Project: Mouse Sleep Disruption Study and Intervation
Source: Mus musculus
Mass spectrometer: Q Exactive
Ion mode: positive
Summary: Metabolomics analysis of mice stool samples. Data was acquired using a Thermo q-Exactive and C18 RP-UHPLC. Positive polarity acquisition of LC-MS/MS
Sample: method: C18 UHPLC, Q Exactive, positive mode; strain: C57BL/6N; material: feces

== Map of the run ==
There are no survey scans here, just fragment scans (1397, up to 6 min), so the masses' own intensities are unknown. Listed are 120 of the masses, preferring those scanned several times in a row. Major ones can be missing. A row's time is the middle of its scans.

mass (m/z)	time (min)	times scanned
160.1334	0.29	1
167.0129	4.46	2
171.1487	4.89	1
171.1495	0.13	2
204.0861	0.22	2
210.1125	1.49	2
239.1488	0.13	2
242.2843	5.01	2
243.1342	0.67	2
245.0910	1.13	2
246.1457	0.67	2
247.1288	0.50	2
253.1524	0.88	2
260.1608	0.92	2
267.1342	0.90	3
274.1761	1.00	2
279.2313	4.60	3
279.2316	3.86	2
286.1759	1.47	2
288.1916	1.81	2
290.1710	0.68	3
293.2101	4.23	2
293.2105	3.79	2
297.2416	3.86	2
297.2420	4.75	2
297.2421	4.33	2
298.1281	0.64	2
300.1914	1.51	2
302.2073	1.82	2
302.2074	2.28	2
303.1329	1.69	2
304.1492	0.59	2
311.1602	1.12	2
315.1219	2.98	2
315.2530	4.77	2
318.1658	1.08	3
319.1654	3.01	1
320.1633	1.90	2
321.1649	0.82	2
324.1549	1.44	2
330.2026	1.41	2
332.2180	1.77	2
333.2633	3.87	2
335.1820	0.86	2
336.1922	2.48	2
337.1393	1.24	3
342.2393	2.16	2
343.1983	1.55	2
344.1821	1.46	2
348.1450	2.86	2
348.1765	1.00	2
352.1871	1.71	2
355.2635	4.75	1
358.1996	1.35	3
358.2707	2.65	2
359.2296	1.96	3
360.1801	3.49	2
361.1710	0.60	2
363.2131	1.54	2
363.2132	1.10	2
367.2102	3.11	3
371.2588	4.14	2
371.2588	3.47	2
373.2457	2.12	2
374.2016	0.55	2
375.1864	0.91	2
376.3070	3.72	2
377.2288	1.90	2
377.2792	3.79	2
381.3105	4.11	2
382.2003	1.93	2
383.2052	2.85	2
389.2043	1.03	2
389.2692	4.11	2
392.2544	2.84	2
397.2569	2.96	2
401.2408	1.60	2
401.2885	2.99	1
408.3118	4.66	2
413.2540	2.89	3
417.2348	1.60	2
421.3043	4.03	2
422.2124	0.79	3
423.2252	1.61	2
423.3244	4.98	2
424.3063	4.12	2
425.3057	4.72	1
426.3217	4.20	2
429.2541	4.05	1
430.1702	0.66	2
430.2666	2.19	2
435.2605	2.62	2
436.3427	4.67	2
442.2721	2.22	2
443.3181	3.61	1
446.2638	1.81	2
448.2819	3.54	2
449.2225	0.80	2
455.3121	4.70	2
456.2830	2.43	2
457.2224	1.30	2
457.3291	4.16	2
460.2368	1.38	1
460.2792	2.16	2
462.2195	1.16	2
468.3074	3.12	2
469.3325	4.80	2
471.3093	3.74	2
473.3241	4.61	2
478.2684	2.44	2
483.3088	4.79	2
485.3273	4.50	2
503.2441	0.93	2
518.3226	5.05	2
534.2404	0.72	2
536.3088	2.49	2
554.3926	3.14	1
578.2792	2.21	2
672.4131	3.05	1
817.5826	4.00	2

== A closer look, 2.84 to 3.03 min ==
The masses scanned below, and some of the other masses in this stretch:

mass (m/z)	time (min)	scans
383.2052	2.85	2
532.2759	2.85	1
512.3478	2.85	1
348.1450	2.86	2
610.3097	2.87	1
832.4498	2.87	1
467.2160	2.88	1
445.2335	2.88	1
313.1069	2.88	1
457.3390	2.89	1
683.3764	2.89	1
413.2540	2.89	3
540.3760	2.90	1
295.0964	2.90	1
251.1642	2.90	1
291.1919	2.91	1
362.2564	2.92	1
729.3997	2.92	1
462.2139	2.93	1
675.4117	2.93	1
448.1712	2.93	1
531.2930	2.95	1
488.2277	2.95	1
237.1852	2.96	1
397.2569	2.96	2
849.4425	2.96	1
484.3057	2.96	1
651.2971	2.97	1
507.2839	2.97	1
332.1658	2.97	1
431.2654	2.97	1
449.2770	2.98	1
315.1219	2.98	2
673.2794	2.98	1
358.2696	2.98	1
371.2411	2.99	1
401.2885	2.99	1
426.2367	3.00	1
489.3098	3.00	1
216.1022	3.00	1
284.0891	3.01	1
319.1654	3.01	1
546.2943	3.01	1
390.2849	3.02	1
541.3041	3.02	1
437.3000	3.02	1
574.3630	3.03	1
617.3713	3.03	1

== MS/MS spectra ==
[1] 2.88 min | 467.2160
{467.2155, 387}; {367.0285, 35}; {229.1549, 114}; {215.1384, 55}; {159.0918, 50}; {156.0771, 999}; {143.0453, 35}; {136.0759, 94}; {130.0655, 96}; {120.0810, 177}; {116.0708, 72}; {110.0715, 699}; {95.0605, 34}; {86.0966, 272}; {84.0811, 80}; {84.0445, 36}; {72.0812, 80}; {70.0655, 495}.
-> The ion is C24H32N2NaO6+. Another ion of the same compound would help confirm this.

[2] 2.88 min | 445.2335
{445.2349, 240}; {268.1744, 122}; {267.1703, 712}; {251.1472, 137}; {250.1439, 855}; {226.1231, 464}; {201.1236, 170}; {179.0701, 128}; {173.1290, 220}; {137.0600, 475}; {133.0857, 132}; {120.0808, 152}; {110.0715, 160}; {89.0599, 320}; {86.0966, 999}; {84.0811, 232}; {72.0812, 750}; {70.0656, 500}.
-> Tentatively JBIR-94, COc1cc(CCC(=O)NCCCCNC(=O)CCc2ccc(O)c(OC)c2)ccc1O (C24H32N2O6, [M+H]+). Estimated probability 0.59. Class: Phenols.
Assigned peaks:
70.0656 C4H8N+
72.0812 C4H10N+
84.0811 C5H10N+
86.0966 C5H12N+
137.0600 C8H9O2+
173.1290 C8H17N2O2+
179.0701 C10H11O3+
201.1236 C9H17N2O3+
226.1231 C15H16NO+
250.1439 C14H20NO3+ loss of C10H13NO3
267.1703 C14H23N2O3+ loss of C10H10O3
445.2349 C24H33N2O6+ precursor
Ranked candidates for C24H32N2O6 [M+H]+:
JBIR-94, COc1cc(CCC(=O)NCCCCNC(=O)CCc2ccc(O)c(OC)c2)ccc1O 0.59
COc1ccc(CCC(=O)NCCCCNC(=O)CCc2ccc(OC)c(O)c2)cc1O (in silico) 0.03
not listed 0.38

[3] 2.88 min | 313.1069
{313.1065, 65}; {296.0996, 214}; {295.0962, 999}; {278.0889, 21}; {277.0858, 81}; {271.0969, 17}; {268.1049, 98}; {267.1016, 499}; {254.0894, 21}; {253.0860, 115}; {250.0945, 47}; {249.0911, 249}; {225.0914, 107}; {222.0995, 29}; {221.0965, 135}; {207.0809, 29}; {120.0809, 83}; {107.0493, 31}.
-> Likely formula C18H16O5 ([M+H]+, ion C18H17O5+). Estimated probability 0.89.
Assigned peaks:
221.0965 C16H13O+ loss of C2H4O4
225.0914 C15H13O2+ loss of C3H4O3
249.0911 C17H13O2+ loss of CH2O2 + H2O
253.0860 C16H13O3+ loss of C2H4O2
267.1016 C17H15O3+ loss of CH2O2
277.0858 C18H13O3+ loss of 2 H2O
295.0962 C18H15O4+ loss of H2O
313.1065 C18H17O5+ precursor

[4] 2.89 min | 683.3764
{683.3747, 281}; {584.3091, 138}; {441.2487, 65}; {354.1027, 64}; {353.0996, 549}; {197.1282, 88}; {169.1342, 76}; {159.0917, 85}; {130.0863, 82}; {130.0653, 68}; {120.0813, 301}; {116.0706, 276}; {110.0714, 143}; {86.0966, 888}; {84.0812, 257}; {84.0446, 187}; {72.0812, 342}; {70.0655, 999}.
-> Low-mass fragments fit 169.1342 C9H17N2O+, 159.0917 C10H11N2+, 130.0653 C9H8N+, 116.0706 C5H10NO2+, 110.0714 C5H8N3+, 86.0966 C5H12N+, 84.0812 C5H10N+, 84.0446 C4H6NO+, 72.0812 C4H10N+, 70.0655 C4H8N+. Possible markers: 86.0966 (leucine or isoleucine immonium), 84.0812 (lysine or pipecolate immonium), 84.0446 (glutamate or glutamine fragment). Candidate ion formulas, none certain: C34H55N2O12+ 0.13.

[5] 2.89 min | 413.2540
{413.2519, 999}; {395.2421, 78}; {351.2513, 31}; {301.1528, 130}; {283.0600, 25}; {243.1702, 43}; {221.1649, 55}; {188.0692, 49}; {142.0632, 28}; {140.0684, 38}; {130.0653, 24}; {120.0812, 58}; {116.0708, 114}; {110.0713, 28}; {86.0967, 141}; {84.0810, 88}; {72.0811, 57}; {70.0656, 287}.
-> Low-mass fragments fit 130.0653 C9H8N+, 116.0708 C5H10NO2+, 110.0713 C5H8N3+, 86.0967 C5H12N+, 84.0810 C5H10N+, 72.0811 C4H10N+, 70.0656 C4H8N+. Possible markers: 86.0967 (leucine or isoleucine immonium), 84.0810 (lysine or pipecolate immonium), 70.0656 (proline immonium).

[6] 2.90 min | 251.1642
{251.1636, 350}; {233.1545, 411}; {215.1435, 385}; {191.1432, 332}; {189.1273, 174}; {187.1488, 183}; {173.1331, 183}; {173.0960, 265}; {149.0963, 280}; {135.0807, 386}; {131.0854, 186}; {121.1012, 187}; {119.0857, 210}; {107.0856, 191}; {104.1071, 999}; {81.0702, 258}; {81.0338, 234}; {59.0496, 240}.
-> The ion is C15H23O3+. Estimated probability 1.00.
Assigned peaks:
59.0496 C3H7O+ loss of C12H16O2
81.0338 C5H5O+ loss of C10H18O2
81.0702 C6H9+ loss of C9H14O3
107.0856 C8H11+ loss of C7H12O3
119.0857 C9H11+ loss of C6H12O3
121.1012 C9H13+ loss of C6H10O3
131.0854 C10H11+ loss of C5H12O3
135.0807 C9H11O+ loss of C6H12O2
149.0963 C10H13O+ loss of C5H10O2
173.0960 C12H13O+
173.1331 C13H17+ loss of C2H6O3
187.1488 C14H19+ loss of CH2O2 + H2O
189.1273 C13H17O+ loss of C2H6O2
191.1432 C13H19O+ loss of C2H4O2
215.1435 C15H19O+ loss of 2 H2O
233.1545 C15H21O2+ loss of H2O
251.1636 C15H23O3+ precursor

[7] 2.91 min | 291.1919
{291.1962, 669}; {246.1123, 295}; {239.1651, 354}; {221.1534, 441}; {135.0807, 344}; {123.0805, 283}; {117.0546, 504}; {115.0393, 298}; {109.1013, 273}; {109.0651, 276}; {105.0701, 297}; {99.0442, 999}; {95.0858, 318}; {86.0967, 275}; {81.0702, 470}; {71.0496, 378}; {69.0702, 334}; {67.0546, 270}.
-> Candidate ion formulas, none certain: C13H27N2O5+ 0.55. If right, neutral C13H26N2O5, [M+H]+. Under C13H27N2O5+: fragment formulas: 135.0807 C9H11O+, 123.0805 C8H11O+, 117.0546 C5H9O3+, 115.0393 C5H7O3+, 109.1013 C8H13+, 109.0651 C7H9O+, 105.0701 C8H9+, 99.0442 C5H7O2+, 95.0858 C7H11+, 86.0967 C5H12N+, 81.0702 C6H9+, 71.0496 C4H7O+, 69.0702 C5H9+, 67.0546 C5H7+.

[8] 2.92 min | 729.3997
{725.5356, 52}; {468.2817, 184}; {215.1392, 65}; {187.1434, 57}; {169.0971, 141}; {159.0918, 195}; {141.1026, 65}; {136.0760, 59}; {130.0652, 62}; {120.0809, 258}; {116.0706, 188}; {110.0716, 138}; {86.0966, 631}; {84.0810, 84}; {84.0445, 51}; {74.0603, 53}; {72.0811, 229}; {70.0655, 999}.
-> Low-mass fragments fit 159.0918 C10H11N2+, 141.1026 C7H13N2O+, 136.0760 C8H10NO+, 130.0652 C9H8N+, 116.0706 C5H10NO2+, 86.0966 C5H12N+, 84.0810 C5H10N+, 84.0445 C4H6NO+, 74.0603 C3H8NO+, 72.0811 C4H10N+, 70.0655 C4H8N+. Possible markers: 159.0918 (tryptophan immonium), 86.0966 (leucine or isoleucine immonium), 70.0655 (proline immonium).

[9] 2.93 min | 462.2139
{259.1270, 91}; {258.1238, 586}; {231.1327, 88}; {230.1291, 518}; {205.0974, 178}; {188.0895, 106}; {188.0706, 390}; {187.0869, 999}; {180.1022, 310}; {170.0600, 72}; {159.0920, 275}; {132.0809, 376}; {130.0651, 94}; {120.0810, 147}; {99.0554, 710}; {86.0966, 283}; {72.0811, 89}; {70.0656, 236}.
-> [M+H]+ of C25H27N5O4; probably CC(N)C(=O)NC(Cc1c[nH]c2ccccc12)C(=O)NC(Cc1c[nH]c2ccccc12)C(=O)O or a near isomer. Estimated probability 0.75. Class: Polypeptides.
Assigned peaks:
70.0656 C4H8N+
72.0811 C4H10N+
86.0966 C5H12N+
99.0554 C4H7N2O+
130.0651 C9H8N+
132.0809 C9H10N+
159.0920 C10H11N2+
170.0600 C11H8NO+
180.1022 C10H14NO2+
187.0869 C11H11N2O+
188.0706 C11H10NO2+
205.0974 C11H13N2O2+
230.1291 C13H16N3O+
258.1238 C14H16N3O2+

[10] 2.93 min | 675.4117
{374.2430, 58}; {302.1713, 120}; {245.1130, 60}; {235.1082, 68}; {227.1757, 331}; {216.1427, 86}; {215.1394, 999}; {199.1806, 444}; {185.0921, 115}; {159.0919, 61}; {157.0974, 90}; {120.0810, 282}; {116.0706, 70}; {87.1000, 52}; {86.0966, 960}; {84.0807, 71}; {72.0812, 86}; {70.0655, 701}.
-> Low-mass fragments fit 159.0919 C10H11N2+, 157.0974 C7H13N2O2+, 116.0706 C5H10NO2+, 86.0966 C5H12N+, 84.0807 C5H10N+, 72.0812 C4H10N+, 70.0655 C4H8N+. Possible markers: 86.0966 (leucine or isoleucine immonium), 70.0655 (proline immonium).

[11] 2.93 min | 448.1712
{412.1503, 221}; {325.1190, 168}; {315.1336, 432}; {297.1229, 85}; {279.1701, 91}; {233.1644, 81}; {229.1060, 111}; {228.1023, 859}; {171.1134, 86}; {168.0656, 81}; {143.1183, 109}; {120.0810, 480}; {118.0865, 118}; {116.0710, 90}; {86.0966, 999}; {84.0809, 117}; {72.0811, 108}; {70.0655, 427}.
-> Neutral losses: 2 H2O to 412.1503. Candidate ion formulas, none certain: C21H26N3O8+ 0.58. If right, neutral C21H25N3O8, [M+H]+. Under C21H26N3O8+: fragments: 412.1503 C21H22N3O6+, 325.1190 C18H17N2O4+, 315.1336 C17H19N2O4+, 297.1229 C17H17N2O3+, 279.1701 C15H23N2O3+, 233.1644 C14H21N2O+, 228.1023 C14H14NO2+, 171.1134 C8H15N2O2+, 168.0656 C8H10NO3+, 143.1183 C7H15N2O+, 118.0865 C5H12NO2+, 116.0710 C5H10NO2+, 86.0966 C5H12N+, 84.0809 C5H10N+, 72.0811 C4H10N+, 70.0655 C4H8N+.

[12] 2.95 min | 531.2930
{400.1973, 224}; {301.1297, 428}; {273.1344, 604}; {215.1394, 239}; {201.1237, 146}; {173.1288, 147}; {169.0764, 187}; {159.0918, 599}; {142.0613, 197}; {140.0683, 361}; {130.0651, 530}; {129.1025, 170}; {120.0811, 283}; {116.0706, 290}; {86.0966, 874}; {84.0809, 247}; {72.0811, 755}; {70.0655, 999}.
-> Likely formula C26H38N6O6 ([M+H]+, ion C26H39N6O6+). Estimated probability 0.80.
Assigned peaks:
70.0655 C4H8N+
72.0811 C4H10N+
84.0809 C5H10N+
86.0966 C5H12N+
116.0706 C5H10NO2+
129.1025 C6H13N2O+
130.0651 C9H8N+
142.0613 C5H8N3O2+
159.0918 C10H11N2+
169.0764 C11H9N2+
173.1288 C8H17N2O2+
201.1237 C9H17N2O3+
215.1394 C10H19N2O3+
301.1297 C15H17N4O3+
400.1973 C20H26N5O4+ loss of C6H13NO2
Ranked candidates for C26H38N6O6 [M+H]+:
CCC(C)C(NC(=O)C(NC(=O)C(Cc1c[nH]c2ccccc12)NC(=O)C(N)CC(N)=O)C(C)C)C(=O)O (in silico) 0.07
CC(C)CC(NC(=O)C(NC(=O)C(Cc1c[nH]c2ccccc12)NC(=O)C(N)CC(N)=O)C(C)C)C(=O)O (in silico) 0.04
not listed 0.89

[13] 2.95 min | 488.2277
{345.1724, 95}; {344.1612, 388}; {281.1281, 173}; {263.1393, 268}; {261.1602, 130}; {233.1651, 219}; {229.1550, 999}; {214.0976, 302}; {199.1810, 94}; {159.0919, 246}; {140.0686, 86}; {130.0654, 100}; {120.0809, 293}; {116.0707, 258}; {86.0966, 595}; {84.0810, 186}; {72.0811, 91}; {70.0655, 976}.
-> [M+H]+ of C27H29N5O4; probably NC(Cc1c[nH]c2ccccc12)C(=O)NC(Cc1c[nH]c2ccccc12)C(=O)N1CCCC1C(=O)O or a near isomer. Estimated probability 0.72.
Assigned peaks:
70.0655 C4H8N+
72.0811 C4H10N+
84.0810 C5H10N+
86.0966 C5H12N+
116.0707 C5H10NO2+
130.0654 C9H8N+
159.0919 C10H11N2+
214.0976 C12H12N3O+
229.1550 C11H21N2O3+
233.1651 C14H21N2O+
261.1602 C15H21N2O2+
263.1393 C14H19N2O3+
281.1281 C17H17N2O2+
344.1612 C18H22N3O4+ loss of C9H8N2
345.1724 C21H21N4O+ loss of C6H9NO3

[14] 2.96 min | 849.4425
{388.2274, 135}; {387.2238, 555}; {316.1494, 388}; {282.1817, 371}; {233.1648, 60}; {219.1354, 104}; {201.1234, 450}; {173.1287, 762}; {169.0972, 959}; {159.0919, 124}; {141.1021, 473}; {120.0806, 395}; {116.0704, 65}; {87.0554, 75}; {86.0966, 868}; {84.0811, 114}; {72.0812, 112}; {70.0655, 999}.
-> Low-mass fragments fit 159.0919 C10H11N2+, 116.0704 C5H10NO2+, 87.0554 C3H7N2O+, 86.0966 C5H12N+, 84.0811 C5H10N+, 72.0812 C4H10N+, 70.0655 C4H8N+. Possible markers: 86.0966 (leucine or isoleucine immonium), 70.0655 (proline immonium).

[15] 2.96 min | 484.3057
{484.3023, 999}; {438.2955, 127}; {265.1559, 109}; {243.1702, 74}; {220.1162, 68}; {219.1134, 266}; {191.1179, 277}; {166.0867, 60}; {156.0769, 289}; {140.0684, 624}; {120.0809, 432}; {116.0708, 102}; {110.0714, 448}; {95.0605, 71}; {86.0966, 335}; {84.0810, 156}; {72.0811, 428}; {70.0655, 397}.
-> Low-mass fragments fit 156.0769 C6H10N3O2+, 116.0708 C5H10NO2+, 110.0714 C5H8N3+, 95.0605 C5H7N2+, 86.0966 C5H12N+, 84.0810 C5H10N+, 72.0811 C4H10N+, 70.0655 C4H8N+. Possible markers: 110.0714 (histidine immonium), 86.0966 (leucine or isoleucine immonium), 84.0810 (lysine or pipecolate immonium).

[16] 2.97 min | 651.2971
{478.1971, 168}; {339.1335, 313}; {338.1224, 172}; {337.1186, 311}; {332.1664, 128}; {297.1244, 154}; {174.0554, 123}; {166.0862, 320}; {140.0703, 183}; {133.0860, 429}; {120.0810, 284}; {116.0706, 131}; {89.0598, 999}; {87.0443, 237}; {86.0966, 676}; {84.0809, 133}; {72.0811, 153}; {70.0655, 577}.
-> Low-mass fragments fit 116.0706 C5H10NO2+, 89.0598 C4H9O2+, 87.0443 C4H7O2+, 86.0966 C5H12N+, 84.0809 C5H10N+, 72.0811 C4H10N+, 70.0655 C4H8N+. Possible markers: 89.0598 (polyethylene glycol unit), 86.0966 (leucine or isoleucine immonium), 70.0655 (proline immonium). Candidate ion formulas, none certain: C28H47N2O15+ 0.35.

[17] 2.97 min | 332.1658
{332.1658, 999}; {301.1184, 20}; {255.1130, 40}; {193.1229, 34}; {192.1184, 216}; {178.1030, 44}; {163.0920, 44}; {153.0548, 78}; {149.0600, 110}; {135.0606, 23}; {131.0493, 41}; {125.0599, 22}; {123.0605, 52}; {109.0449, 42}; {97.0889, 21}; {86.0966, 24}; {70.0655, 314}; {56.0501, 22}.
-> Tentatively COc1cc(OCC2CNCCC2c2ccc(F)cc2)ccc1O (C19H22FNO3, [M+H]+). Estimated probability 0.64. Class: Piperidines.
Assigned peaks:
56.0501 C3H6N+
70.0655 C4H8N+
86.0966 C5H12N+
109.0449 C7H6F+
123.0605 C8H8F+
125.0599 C7H9O2+
131.0493 C9H7O+
135.0606 C9H8F+ loss of C10H15NO3
149.0600 C9H9O2+ loss of C10H14FNO
153.0548 C8H9O3+ loss of C11H14FN
163.0920 C11H12F+ loss of C8H11NO3
178.1030 C11H13FN+ loss of C8H10O3
192.1184 C12H15FN+ loss of C7H8O3
332.1658 C19H23FNO3+ precursor
Ranked candidates for C19H22FNO3 [M+H]+:
COc1cc(OCC2CNCCC2c2ccc(F)cc2)ccc1O 0.64
COc1ccc(OCC2CNCCC2c2ccc(F)cc2)cc1O 0.07
not listed 0.29

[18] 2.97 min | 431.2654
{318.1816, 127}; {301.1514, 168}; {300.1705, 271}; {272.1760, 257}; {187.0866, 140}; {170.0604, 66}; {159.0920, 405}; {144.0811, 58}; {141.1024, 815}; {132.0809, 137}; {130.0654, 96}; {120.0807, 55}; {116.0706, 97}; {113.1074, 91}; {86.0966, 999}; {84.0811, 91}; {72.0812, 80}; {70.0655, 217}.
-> Likely formula C23H34N4O4 ([M+H]+, ion C23H35N4O4+). Estimated probability 1.00.
Assigned peaks:
70.0655 C4H8N+
72.0812 C4H10N+
84.0811 C5H10N+
86.0966 C5H12N+
113.1074 C6H13N2+
116.0706 C5H10NO2+
130.0654 C9H8N+
132.0809 C9H10N+
141.1024 C7H13N2O+
144.0811 C10H10N+
159.0920 C10H11N2+
170.0604 C11H8NO+
187.0866 C11H11N2O+
272.1760 C16H22N3O+ loss of C7H13NO3
300.1705 C17H22N3O2+ loss of C6H13NO2
318.1816 C17H24N3O3+ loss of C6H11NO
Ranked candidates for C23H34N4O4 [M+H]+:
CCC(C)C(N)C(=O)NC(Cc1c[nH]c2ccccc12)C(=O)NC(C(=O)O)C(C)CC 0.06
CCC(C)C(NC(=O)C(Cc1c[nH]c2ccccc12)NC(=O)C(N)CC(C)C)C(=O)O 0.04
not listed 0.90

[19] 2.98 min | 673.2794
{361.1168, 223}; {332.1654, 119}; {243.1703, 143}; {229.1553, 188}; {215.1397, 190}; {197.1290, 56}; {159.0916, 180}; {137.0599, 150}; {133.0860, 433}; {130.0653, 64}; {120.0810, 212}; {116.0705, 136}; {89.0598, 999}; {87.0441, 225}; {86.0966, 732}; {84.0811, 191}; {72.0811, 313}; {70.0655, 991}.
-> Low-mass fragments fit 159.0916 C10H11N2+, 130.0653 C9H8N+, 116.0705 C5H10NO2+, 89.0598 C4H9O2+, 87.0441 C4H7O2+, 86.0966 C5H12N+, 84.0811 C5H10N+, 72.0811 C4H10N+, 70.0655 C4H8N+. Possible markers: 159.0916 (tryptophan immonium), 89.0598 (polyethylene glycol unit), 86.0966 (leucine or isoleucine immonium).

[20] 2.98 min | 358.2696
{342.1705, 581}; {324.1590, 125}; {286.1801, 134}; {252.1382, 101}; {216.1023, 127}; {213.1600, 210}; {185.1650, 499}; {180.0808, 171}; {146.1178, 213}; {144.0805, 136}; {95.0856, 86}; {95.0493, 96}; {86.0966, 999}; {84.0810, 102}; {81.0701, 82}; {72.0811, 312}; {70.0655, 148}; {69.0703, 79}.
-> Low-mass fragments fit 146.1178 C7H16NO2+, 144.0805 C10H10N+, 95.0856 C7H11+, 95.0493 C6H7O+, 86.0966 C5H12N+, 84.0810 C5H10N+, 81.0701 C6H9+, 72.0811 C4H10N+, 70.0655 C4H8N+, 69.0703 C5H9+. Possible markers: 86.0966 (leucine or isoleucine immonium).

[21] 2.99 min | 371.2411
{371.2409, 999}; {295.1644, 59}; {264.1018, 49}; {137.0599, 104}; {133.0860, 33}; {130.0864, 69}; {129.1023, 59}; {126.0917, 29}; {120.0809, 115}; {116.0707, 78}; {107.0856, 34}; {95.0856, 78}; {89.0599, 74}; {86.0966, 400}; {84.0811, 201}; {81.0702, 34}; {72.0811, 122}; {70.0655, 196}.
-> Low-mass fragments fit 130.0864 C6H12NO2+, 126.0917 C7H12NO+, 116.0707 C5H10NO2+, 107.0856 C8H11+, 95.0856 C7H11+, 89.0599 C4H9O2+, 86.0966 C5H12N+, 84.0811 C5H10N+, 81.0702 C6H9+, 72.0811 C4H10N+, 70.0655 C4H8N+. Possible markers: 89.0599 (polyethylene glycol unit), 86.0966 (leucine or isoleucine immonium), 84.0811 (lysine or pipecolate immonium).

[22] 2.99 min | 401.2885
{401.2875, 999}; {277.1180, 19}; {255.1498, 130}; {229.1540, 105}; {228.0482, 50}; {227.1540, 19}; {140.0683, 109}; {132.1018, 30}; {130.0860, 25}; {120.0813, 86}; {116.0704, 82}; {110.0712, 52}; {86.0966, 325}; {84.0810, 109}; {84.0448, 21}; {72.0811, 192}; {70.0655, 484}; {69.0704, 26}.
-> Low-mass fragments fit 116.0704 C5H10NO2+, 110.0712 C5H8N3+, 86.0966 C5H12N+, 84.0810 C5H10N+, 72.0811 C4H10N+, 70.0655 C4H8N+, 69.0704 C5H9+. Possible markers: 86.0966 (leucine or isoleucine immonium), 84.0810 (lysine or pipecolate immonium), 70.0655 (proline immonium).

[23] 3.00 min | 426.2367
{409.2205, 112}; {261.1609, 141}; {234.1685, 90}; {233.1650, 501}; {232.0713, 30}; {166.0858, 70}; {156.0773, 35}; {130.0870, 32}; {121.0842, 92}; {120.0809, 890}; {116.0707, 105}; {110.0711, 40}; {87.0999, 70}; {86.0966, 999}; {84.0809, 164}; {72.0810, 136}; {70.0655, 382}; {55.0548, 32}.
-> Likely formula C24H31N3O4 ([M+H]+, ion C24H32N3O4+). Estimated probability 0.95.
Assigned peaks:
70.0655 C4H8N+
72.0810 C4H10N+
84.0809 C5H10N+
86.0966 C5H12N+
110.0711 C5H8N3+
116.0707 C5H10NO2+
166.0858 C9H12NO2+
233.1650 C14H21N2O+ loss of C10H11NO3
261.1609 C15H21N2O2+ loss of C9H11NO2
Ranked candidates for C24H31N3O4 [M+H]+:
Phe-Leu-Phe, CC(C)CC(NC(=O)C(N)Cc1ccccc1)C(=O)NC(Cc1ccccc1)C(=O)O 0.25
Leu-Phe-Phe, CC(C)CC(N)C(=O)NC(Cc1ccccc1)C(=O)NC(Cc1ccccc1)C(=O)O 0.14
Phe-Phe-Leu, CC(C)CC(NC(=O)C(Cc1ccccc1)NC(=O)C(N)Cc1ccccc1)C(=O)O 0.04
Phe-Ile-Phe, CCC(C)C(NC(=O)C(N)Cc1ccccc1)C(=O)NC(Cc1ccccc1)C(=O)O 0.03
not listed 0.54

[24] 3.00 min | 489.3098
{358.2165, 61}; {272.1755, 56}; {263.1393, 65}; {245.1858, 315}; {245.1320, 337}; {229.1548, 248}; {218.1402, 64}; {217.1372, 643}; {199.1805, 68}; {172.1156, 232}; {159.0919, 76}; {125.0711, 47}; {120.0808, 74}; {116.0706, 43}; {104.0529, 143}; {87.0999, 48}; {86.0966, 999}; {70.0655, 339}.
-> Likely formula C26H40N4O5 ([M+H]+, ion C26H41N4O5+). A better scan would help confirm this. Estimated probability 0.80.
Assigned peaks:
70.0655 C4H8N+
86.0966 C5H12N+
116.0706 C5H10NO2+
125.0711 C6H9N2O+
159.0919 C10H11N2+
199.1805 C11H23N2O+
229.1548 C11H21N2O3+
245.1320 C19H17+
245.1858 C12H25N2O3+
263.1393 C14H19N2O3+
272.1755 C16H22N3O+
358.2165 C25H28NO+

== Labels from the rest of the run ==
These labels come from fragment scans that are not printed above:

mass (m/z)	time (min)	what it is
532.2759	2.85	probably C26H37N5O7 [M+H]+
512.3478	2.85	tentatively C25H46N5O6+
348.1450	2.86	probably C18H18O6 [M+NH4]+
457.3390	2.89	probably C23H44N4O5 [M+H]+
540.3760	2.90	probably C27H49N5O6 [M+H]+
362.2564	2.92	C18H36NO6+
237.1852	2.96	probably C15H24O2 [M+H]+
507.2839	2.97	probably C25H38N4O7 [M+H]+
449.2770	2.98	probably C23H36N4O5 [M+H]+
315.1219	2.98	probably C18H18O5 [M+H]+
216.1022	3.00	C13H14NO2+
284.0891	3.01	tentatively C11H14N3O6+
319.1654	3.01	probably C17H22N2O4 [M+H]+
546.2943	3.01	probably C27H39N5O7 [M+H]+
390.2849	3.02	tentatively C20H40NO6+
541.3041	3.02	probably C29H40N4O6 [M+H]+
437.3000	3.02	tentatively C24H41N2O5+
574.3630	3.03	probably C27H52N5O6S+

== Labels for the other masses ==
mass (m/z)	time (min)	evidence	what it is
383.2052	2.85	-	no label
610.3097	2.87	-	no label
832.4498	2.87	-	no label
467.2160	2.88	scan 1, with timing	probably [M+Na]+ of the molecule that gives 445.2335 (tentatively JBIR-94)
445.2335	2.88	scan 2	tentatively JBIR-94, C24H32N2O6 [M+H]+
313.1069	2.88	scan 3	probably C18H16O5 [M+H]+
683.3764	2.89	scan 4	no label
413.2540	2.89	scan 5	no label
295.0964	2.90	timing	probably [M+H-H2O]+ of the molecule that gives 313.1069 (C18H16O5)
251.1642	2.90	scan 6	C15H23O3+
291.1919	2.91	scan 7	no label
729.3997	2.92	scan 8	no label
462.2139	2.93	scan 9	likely CC(N)C(=O)NC(Cc1c[nH]c2ccccc12)C(=O)NC(Cc1c[nH]c2ccccc12)C(=O)O or an isomer, C25H27N5O4 [M+H]+
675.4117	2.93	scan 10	no label
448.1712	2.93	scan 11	no label
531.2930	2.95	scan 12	probably C26H38N6O6 [M+H]+
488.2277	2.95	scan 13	likely NC(Cc1c[nH]c2ccccc12)C(=O)NC(Cc1c[nH]c2ccccc12)C(=O)N1CCCC1C(=O)O or an isomer, C27H29N5O4 [M+H]+
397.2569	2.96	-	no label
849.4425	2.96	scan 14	no label
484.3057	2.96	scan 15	no label
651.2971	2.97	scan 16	no label
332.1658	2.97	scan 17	tentatively COc1cc(OCC2CNCCC2c2ccc(F)cc2)ccc1O, C19H22FNO3 [M+H]+
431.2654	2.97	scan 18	probably C23H34N4O4 [M+H]+
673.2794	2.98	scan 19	no label
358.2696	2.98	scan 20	no label
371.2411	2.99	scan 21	no label
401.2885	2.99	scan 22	no label
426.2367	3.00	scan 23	probably C24H31N3O4 [M+H]+
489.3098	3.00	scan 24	probably C26H40N4O5 [M+H]+
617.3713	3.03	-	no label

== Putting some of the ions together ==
- At 2.88 min, 2 masses probably come from one molecule, tentatively JBIR-94 (C24H32N2O6): 445.2335 [M+H]+ and 467.2160 [M+Na]+.
- At 2.88 min, 2 masses probably come from one molecule, C18H16O5: 313.1069 [M+H]+ and 295.0964 [M+H-H2O]+.